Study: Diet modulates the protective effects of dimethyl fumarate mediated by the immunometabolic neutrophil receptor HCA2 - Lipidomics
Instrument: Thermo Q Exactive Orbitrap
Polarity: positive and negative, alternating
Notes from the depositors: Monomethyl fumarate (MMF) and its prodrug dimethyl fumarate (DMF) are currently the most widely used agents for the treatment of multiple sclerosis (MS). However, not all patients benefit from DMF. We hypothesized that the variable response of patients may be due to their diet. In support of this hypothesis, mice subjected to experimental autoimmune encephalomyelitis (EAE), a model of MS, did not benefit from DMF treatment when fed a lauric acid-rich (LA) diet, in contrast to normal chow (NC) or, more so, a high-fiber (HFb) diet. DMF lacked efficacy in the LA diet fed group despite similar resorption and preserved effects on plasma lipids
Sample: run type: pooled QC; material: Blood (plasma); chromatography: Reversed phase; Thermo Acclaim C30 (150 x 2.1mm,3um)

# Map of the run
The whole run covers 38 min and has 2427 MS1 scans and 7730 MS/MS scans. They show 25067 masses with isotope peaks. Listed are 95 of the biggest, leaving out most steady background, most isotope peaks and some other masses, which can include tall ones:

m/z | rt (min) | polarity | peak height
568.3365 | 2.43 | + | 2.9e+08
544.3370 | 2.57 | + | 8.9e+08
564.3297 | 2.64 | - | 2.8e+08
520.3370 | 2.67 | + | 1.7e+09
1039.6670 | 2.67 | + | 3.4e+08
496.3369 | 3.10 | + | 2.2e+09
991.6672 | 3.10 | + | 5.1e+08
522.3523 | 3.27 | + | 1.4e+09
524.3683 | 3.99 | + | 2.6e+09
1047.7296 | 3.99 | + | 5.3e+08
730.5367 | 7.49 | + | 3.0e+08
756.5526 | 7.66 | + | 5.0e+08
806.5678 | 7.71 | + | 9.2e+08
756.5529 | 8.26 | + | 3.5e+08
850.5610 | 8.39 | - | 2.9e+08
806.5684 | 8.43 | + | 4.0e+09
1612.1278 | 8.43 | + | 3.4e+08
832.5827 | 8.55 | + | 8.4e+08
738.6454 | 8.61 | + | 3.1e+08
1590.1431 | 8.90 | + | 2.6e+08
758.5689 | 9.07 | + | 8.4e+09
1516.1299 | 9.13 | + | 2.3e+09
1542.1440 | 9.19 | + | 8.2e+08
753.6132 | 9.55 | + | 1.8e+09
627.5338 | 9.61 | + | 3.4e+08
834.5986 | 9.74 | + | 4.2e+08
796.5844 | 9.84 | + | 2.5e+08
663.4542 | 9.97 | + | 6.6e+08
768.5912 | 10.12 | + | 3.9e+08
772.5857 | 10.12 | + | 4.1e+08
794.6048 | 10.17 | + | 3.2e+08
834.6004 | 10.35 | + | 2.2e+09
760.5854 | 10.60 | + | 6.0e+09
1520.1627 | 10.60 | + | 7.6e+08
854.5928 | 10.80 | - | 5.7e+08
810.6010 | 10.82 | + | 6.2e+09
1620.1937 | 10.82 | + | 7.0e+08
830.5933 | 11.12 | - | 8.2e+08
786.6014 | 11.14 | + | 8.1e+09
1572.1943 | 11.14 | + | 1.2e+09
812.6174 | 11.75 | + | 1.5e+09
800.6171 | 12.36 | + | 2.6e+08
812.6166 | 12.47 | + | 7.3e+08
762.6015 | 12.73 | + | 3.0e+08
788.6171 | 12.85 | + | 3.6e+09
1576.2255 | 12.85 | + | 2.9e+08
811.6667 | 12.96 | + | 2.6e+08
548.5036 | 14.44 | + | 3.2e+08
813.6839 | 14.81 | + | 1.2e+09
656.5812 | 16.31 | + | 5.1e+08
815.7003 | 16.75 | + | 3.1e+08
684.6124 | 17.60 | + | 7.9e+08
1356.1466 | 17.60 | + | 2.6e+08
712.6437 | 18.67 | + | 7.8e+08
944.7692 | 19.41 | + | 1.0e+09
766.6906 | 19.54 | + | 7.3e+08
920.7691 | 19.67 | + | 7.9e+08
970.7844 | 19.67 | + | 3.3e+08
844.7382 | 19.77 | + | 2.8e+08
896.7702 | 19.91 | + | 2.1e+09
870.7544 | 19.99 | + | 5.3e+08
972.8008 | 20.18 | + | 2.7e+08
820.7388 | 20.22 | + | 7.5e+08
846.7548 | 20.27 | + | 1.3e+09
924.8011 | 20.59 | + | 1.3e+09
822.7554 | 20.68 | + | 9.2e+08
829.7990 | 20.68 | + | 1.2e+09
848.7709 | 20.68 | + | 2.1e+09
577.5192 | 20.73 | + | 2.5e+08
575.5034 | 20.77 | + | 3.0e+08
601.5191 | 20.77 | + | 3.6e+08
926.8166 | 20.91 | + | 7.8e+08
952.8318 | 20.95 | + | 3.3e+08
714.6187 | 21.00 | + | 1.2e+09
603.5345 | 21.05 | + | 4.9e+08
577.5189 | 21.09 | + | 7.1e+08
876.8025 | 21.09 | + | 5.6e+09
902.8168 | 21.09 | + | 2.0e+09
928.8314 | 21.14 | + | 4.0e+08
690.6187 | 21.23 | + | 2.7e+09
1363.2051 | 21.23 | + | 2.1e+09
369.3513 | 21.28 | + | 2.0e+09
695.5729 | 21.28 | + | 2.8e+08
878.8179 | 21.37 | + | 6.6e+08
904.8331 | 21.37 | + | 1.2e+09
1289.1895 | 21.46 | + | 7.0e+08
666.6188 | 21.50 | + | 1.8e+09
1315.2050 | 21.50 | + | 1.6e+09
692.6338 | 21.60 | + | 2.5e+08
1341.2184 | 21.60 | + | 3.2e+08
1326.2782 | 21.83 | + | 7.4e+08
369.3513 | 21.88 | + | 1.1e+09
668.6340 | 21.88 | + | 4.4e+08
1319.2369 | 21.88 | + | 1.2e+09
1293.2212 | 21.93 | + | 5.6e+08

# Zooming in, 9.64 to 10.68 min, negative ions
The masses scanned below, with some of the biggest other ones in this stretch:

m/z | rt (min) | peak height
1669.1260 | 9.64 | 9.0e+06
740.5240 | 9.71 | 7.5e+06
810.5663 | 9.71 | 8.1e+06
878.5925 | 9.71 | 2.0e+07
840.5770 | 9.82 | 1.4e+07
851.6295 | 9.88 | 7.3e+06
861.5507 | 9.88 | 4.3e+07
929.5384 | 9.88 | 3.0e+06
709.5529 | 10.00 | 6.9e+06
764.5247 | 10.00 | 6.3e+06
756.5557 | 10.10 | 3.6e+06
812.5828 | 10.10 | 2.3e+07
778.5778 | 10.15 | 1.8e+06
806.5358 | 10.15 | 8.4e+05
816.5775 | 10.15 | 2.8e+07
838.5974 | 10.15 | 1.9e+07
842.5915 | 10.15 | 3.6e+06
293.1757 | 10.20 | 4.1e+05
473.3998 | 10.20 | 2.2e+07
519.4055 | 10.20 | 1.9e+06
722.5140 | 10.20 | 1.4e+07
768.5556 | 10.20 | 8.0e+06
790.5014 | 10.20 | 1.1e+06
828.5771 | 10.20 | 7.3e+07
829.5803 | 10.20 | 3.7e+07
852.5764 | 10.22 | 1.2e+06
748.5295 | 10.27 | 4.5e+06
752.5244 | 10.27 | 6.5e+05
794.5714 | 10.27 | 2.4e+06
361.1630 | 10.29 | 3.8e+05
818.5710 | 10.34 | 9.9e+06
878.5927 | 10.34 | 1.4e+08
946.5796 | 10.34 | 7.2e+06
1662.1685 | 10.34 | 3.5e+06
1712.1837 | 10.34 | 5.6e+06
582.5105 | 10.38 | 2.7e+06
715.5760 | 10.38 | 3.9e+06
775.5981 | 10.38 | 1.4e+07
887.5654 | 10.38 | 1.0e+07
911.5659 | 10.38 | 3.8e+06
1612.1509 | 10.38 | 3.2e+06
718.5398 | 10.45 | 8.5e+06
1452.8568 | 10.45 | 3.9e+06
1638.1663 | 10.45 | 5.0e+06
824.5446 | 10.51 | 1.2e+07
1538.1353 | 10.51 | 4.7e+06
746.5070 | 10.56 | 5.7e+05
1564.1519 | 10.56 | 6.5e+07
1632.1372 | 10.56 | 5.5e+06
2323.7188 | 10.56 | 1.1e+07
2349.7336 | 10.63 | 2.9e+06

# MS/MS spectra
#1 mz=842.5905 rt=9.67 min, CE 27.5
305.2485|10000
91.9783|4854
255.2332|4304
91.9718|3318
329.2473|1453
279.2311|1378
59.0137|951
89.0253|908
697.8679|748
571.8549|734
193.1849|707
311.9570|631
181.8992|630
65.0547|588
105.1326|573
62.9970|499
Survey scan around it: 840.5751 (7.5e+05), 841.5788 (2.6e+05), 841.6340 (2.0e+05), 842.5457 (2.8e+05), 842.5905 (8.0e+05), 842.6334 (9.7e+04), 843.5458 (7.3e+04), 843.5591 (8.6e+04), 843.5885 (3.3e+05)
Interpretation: The ion is C46H85NO10P-.
Peak assignments:
  59.0137 C2H3O2-
  89.0253 C3H5O3-
  255.2332 C16H31O2-
  305.2485 C20H33O2-
  329.2473 C22H33O2-

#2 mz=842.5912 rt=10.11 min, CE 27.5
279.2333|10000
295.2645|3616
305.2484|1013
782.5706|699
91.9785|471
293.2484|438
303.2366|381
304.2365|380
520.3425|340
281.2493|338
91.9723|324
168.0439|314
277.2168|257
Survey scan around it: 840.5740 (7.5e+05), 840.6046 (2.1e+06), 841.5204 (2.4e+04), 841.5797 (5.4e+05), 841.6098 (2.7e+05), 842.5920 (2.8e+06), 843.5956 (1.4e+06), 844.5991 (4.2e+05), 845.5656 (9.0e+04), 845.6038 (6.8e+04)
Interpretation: Lipid: PC 18:2_19:1 (C45H84NO8P, [M+HCOO]-).
Peak assignments:
  279.2333 C18H31O2-
  293.2484 C19H33O2-
  295.2645 C19H35O2-
  305.2484 C20H33O2-
  782.5706 C44H81NO8P- loss of C2H4O2

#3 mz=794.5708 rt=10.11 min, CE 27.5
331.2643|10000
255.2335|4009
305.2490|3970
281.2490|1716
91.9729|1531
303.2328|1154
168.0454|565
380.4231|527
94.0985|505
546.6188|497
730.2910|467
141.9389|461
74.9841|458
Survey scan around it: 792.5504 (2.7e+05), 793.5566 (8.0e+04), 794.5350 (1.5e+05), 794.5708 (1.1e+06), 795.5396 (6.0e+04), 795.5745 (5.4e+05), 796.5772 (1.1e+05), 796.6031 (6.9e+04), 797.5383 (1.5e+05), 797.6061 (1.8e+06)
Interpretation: Ion C45H81NO8P-, likely [M-H]- of C45H82NO8P; structure open.
Peak assignments:
  168.0454 C11H6NO-
  255.2335 C16H31O2-
  281.2490 C18H33O2-
  303.2328 C20H31O2-
  305.2490 C20H33O2-
  331.2643 C22H35O2-
Ranked candidates for C45H82NO8P [M-H]-:
  PE-NMe2(16:0/22:4(7Z,10Z,13Z,16Z)), CCCCCC=CCC=CCC=CCC=CCCCCCC(=O)OC(COC(=O)CCCCCCCCCCCCCCC)COP(=O)(O)OCCN(C)C 0.18
  PE-NMe2(18:1(9Z)/20:3(8Z,11Z,14Z)), CCCCCC=CCC=CCC=CCCCCCCC(=O)OC(COC(=O)CCCCCCCC=CCCCCCCCC)COP(=O)(O)OCCN(C)C 0.07
  PE-NMe2(20:3(8Z,11Z,14Z)/18:1(9Z)), CCCCCC=CCC=CCC=CCCCCCCC(=O)OCC(COP(=O)(O)OCCN(C)C)OC(=O)CCCCCCCC=CCCCCCCCC 0.06
  PE-NMe2(22:4(7Z,10Z,13Z,16Z)/16:0), CCCCCC=CCC=CCC=CCC=CCCCCCC(=O)OCC(COP(=O)(O)OCCN(C)C)OC(=O)CCCCCCCCCCCCCCC 0.05
  none of these 0.64

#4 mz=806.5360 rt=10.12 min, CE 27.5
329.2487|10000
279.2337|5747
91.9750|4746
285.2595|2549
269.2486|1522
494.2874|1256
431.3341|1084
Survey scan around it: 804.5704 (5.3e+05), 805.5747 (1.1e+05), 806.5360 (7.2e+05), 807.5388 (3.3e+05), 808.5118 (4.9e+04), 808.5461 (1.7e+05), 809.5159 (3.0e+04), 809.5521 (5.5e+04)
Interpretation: Best ion formula, uncertain: C45H77NO9P-.
Peak assignments:
  269.2486 C17H33O2-
  279.2337 C18H31O2-
  285.2595 C21H33-
  329.2487 C22H33O2-
  494.2874 C23H45NO8P-
Ranked candidates for C45H78NO9P [M-H]-:
  CCCCCC=CCC=CCC=CCC=CCC=CCCC(=O)OCC(COP(=O)(O)OCCNC(=O)CCCCC)OC(=O)CCCCCCCCCCC 0.05
  CCCCCC=CCC=CCC=CCC=CCC=CCCC(=O)OCC(COP(=O)(O)OCCNC(=O)CCCCCCCCC)OC(=O)CCCCCCC 0.05
  CCCCCC=CCC=CCC=CCC=CCC=CCCC(=O)OCC(COP(=O)(O)OCCNC(=O)CCCCCCC)OC(=O)CCCCCCCCC 0.05
  none of these 0.85

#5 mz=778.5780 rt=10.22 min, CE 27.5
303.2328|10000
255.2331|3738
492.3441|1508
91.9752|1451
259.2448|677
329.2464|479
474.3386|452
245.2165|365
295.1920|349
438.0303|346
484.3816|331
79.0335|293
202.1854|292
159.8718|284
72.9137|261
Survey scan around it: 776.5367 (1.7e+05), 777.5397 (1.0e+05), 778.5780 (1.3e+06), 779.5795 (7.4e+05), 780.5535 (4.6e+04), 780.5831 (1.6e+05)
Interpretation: Ion C45H81NO7P-, likely [M-H]- of C45H82NO7P; structure open.
Peak assignments:
  255.2331 C16H31O2-
  259.2448 C19H31-
  303.2328 C20H31O2-
  474.3386 C25H49NO5P-
  492.3441 C25H51NO6P-

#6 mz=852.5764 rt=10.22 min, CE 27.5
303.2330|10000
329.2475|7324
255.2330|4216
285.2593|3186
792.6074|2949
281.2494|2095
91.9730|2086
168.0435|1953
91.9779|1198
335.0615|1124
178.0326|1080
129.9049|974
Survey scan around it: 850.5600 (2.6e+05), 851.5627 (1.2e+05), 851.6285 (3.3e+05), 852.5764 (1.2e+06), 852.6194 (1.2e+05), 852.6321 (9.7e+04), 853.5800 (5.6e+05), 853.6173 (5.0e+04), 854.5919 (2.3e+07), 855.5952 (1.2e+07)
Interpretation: A weak lead: PC 38:5, C46H82NO8P, [M+HCOO]-.
Peak assignments:
  168.0435 C4H11NO4P-
  255.2330 C16H31O2-
  281.2494 C18H33O2-
  285.2593 C21H33-
  303.2330 C20H31O2-
  329.2475 C22H33O2-

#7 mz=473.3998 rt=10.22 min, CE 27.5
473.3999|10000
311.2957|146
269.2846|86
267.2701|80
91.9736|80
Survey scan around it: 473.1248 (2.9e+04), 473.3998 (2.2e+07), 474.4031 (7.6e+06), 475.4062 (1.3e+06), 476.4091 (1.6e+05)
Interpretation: Ion C31H53O3-, likely [M-H]- of C31H54O3; structure open.
Peak assignments:
  267.2701 C18H35O-
  269.2846 C18H37O-
  311.2957 C20H39O2-
  473.3999 C31H53O3- precursor
Ranked candidates for C31H54O3 [M-H]-:
  octadecyl 3-(3-tert-butyl-4-hydroxyphenyl)propanoate, CCCCCCCCCCCCCCCCCCOC(=O)CCc1ccc(O)c(C(C)(C)C)c1 0.23
  octadecyl 3-(3-butan-2-yl-4-hydroxyphenyl)propanoate, CCCCCCCCCCCCCCCCCCOC(=O)CCc1ccc(O)c(C(C)CC)c1 0.09
  octadecyl 3-(2-tert-butyl-4-hydroxyphenyl)propanoate, CCCCCCCCCCCCCCCCCCOC(=O)CCc1ccc(O)cc1C(C)(C)C 0.05
  octadecyl 3-(3-butyl-4-hydroxyphenyl)propanoate, CCCCCCCCCCCCCCCCCCOC(=O)CCc1ccc(O)c(CCCC)c1 0.03
  none of these 0.60

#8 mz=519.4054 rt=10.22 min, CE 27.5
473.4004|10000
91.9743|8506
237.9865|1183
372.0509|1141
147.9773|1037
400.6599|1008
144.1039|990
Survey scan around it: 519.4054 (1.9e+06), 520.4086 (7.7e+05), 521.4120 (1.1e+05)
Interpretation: Elutes with scan 7, and together they fit one molecule, C31H54O3, as [M-H]- there and [M+HCOO]- here. So this ion is probably C32H55O5-.
Peak assignments:
  473.4004 C31H53O3- loss of CH2O2

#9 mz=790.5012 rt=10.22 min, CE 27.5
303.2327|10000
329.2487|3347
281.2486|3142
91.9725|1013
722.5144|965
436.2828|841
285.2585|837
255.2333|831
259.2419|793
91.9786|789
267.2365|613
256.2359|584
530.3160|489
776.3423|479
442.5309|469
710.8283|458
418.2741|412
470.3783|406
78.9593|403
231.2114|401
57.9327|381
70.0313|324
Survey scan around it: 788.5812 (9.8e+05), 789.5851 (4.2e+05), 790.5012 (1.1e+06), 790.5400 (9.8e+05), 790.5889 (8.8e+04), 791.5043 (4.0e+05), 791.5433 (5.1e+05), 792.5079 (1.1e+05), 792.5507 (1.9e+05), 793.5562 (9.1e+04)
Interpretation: Lipid PE O-36:5 (C41H74NO7P, [M-H+HCOONa]-); chains and positions are not fixed. This ion alone may not settle the call.
Peak assignments:
  78.9593 O3P-
  255.2333 C16H31O2-

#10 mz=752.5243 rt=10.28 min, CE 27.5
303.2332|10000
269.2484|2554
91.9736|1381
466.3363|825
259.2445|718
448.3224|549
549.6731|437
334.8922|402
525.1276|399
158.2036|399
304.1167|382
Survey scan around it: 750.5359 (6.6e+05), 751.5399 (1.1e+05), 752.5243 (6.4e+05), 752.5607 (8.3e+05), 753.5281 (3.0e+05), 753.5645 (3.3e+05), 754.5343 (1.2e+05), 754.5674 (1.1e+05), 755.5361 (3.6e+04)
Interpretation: Ion C42H75NO8P-, likely [M-H]- of C42H76NO8P; structure open.
Peak assignments:
  259.2445 C19H31-
  269.2484 C17H33O2-
  303.2332 C20H31O2-
  448.3224 C23H47NO5P-

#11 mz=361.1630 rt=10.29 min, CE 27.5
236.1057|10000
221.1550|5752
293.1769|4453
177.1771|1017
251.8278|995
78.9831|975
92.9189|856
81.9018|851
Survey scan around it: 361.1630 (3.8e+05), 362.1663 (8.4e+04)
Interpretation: Ion C18H26NaO6-, likely [M-H+HCOONa]- of C17H26O4; structure open. This ion alone may not settle the call.
Peak assignments:
  221.1550 C14H21O2-
  293.1769 C17H25O4- loss of CHNaO2

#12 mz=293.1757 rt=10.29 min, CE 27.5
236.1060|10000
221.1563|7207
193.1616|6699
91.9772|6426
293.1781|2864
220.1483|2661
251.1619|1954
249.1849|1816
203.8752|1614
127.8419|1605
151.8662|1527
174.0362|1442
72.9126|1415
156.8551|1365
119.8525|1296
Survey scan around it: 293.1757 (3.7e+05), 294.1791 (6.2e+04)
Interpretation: The ion is C17H25O4-.
Peak assignments:
  193.1616 C13H21O-
  221.1563 C14H21O2- loss of C3H4O2
  249.1849 C16H25O2- loss of CO2
  293.1781 C17H25O4- precursor

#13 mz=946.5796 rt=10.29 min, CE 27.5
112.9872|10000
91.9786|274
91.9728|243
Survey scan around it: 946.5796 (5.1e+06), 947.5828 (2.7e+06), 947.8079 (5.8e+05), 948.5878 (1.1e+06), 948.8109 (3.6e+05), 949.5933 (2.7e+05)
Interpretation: The ion is C50H86NNaO12P-. This ion alone may not settle the call.

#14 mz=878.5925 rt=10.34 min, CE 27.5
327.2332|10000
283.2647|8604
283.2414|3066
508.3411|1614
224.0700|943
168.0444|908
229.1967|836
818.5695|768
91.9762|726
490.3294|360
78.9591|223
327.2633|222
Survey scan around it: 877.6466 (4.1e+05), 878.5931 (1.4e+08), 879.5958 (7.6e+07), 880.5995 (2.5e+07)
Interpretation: PC 18:0_22:6, C48H84NO8P, [M+HCOO]-; phosphatidylcholine by its class-specific fragments.
Peak assignments:
  168.0444 C4H11NO4P-
  224.0700 C7H15NO5P-
  229.1967 C17H25-
  283.2647 C18H35O2-
  818.5695 C47H81NO8P- loss of C2H4O2

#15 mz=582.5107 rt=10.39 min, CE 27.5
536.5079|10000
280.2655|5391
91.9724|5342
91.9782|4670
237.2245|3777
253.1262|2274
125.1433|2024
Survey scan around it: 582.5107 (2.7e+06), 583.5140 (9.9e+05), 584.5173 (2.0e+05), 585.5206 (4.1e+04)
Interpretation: The ion is C35H68NO5-. Likely class: Sphingolipids.
Peak assignments:
  237.2245 C16H29O-
  280.2655 C18H34NO-
  536.5079 C34H66NO3- loss of CH2O2

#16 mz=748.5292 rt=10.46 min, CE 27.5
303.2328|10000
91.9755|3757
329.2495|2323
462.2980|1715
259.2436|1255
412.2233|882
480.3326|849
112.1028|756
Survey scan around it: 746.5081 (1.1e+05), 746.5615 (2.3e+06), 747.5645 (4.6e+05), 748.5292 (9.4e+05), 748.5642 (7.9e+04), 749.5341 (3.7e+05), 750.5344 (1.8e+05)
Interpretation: Ion C43H75NO7P-, likely [M-H]- of C43H76NO7P; structure open. Likely class: Glycerophospholipids.
Peak assignments:
  259.2436 C19H31-
  303.2328 C20H31O2-
  329.2495 C22H33O2-
  462.2980 C23H45NO6P-

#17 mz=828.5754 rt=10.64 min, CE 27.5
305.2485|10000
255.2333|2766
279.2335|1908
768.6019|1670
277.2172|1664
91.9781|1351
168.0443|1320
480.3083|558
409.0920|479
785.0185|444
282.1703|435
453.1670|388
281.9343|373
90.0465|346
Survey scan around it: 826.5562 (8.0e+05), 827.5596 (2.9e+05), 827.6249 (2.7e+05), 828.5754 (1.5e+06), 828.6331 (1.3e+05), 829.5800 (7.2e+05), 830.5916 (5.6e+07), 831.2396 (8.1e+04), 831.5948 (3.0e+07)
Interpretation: Ion C45H83NO10P-, likely [M+HCOO]- of C44H82NO8P; structure open.
Peak assignments:
  168.0443 C4H11NO4P-
  255.2333 C16H31O2-
  277.2172 C18H29O2-
  279.2335 C18H31O2-
  282.1703 C15H24NO4-
  305.2485 C20H33O2-
  480.3083 C23H47NO7P-

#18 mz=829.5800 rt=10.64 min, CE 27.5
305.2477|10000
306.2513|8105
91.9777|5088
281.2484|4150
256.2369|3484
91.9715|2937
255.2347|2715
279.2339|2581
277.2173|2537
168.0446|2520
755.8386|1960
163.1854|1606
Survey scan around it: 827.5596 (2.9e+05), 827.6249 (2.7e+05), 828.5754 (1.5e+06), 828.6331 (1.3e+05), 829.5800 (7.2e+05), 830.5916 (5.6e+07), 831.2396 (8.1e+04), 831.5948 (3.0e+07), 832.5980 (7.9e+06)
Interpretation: Probably PC 36:3, C44H82NO8P, as [M+HCOO]-. What was isolated is the M+1 isotope of that ion.

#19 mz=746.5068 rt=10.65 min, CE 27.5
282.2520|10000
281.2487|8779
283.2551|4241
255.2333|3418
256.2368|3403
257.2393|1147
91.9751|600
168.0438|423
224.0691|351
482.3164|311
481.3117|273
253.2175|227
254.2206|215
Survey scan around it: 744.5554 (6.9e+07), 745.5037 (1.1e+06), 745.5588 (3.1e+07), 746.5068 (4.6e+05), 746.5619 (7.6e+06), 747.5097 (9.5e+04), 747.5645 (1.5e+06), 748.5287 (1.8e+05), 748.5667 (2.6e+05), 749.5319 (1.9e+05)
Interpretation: Best ion formula, uncertain: C41H74NNaO7P-. This ion alone may not settle the call. The spectrum may be mixed.
Peak assignments:
  255.2333 C16H31O2-

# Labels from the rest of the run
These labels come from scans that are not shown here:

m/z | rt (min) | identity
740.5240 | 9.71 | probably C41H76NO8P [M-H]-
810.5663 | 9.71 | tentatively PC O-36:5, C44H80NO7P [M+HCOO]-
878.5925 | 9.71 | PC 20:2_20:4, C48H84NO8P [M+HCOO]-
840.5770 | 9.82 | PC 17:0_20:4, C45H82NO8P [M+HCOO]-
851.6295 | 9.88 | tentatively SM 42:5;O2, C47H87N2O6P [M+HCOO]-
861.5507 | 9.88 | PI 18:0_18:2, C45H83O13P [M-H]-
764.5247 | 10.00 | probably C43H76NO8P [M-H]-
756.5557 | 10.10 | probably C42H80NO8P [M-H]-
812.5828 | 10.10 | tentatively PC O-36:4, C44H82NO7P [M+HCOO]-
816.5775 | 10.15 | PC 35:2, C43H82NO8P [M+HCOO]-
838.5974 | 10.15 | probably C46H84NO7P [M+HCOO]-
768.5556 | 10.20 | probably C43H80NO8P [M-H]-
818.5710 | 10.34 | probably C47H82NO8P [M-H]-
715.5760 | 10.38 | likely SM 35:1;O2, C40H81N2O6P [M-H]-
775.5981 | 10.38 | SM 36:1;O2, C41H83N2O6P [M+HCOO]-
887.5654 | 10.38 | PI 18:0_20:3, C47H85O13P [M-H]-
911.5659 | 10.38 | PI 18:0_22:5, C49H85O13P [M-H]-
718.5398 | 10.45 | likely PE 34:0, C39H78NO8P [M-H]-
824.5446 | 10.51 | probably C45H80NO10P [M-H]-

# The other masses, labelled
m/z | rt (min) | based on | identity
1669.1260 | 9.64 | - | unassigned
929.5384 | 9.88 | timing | probably [M-H+HCOONa]- of the molecule that gives 861.5507 (PI 18:0_18:2)
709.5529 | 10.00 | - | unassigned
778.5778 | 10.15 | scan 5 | probably C45H82NO7P [M-H]-
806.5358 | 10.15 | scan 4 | tentatively C45H77NO9P-
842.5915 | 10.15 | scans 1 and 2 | PC 18:2_19:1, C45H84NO8P [M+HCOO]-
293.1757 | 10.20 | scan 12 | C17H25O4-
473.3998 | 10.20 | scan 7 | probably C31H54O3 [M-H]-
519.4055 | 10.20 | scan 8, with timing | probably [M+HCOO]- of the molecule that gives 473.3998 (C31H54O3)
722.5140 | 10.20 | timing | probably [M-H]- of the molecule that gives 790.5014 (likely PE O-36:5)
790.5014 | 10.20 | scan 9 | likely PE O-36:5, C41H74NO7P [M-H+HCOONa]-
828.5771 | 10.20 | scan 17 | probably C44H82NO8P [M+HCOO]-
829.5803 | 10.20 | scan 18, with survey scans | probably an isotope peak of 828.5771
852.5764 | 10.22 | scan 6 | tentatively PC 38:5, C46H82NO8P [M+HCOO]-
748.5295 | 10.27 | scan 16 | probably C43H76NO7P [M-H]-
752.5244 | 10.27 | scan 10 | probably C42H76NO8P [M-H]-
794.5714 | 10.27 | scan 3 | probably C45H82NO8P [M-H]-
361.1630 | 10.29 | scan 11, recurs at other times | probably C17H26O4 [M-H+HCOONa]- (perhaps background, or a peak's tail)
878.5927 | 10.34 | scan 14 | PC 18:0_22:6, C48H84NO8P [M+HCOO]-
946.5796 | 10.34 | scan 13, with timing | probably [M+HCOO+HCOONa]- of the molecule that gives 878.5927 (PC 18:0_22:6)
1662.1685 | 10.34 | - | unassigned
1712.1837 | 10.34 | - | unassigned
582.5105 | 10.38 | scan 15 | C35H68NO5-
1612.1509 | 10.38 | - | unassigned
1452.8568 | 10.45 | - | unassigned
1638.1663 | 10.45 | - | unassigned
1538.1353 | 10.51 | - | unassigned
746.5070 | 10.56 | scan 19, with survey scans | probably an isotope peak of 745.5036, and not the ion that its scan alone suggests
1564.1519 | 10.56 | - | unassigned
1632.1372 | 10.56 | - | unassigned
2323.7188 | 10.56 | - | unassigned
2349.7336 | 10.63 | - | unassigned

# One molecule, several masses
- At 9.88 min, 2 masses probably come from one molecule, PI 18:0_18:2 (C45H83O13P): 861.5507 [M-H]- and 929.5384 [M-H+HCOONa]-.
- At 10.20 min, 2 masses probably come from one molecule, likely PE O-36:5 (C41H74NO7P): 790.5014 [M-H+HCOONa]- and 722.5140 [M-H]-.
- At 10.20 min, 2 masses probably come from one molecule, C31H54O3: 473.3998 [M-H]- and 519.4055 [M+HCOO]-.
- At 10.34 min, 2 masses probably come from one molecule, PC 18:0_22:6 (C48H84NO8P): 878.5927 [M+HCOO]- and 946.5796 [M+HCOO+HCOONa]-.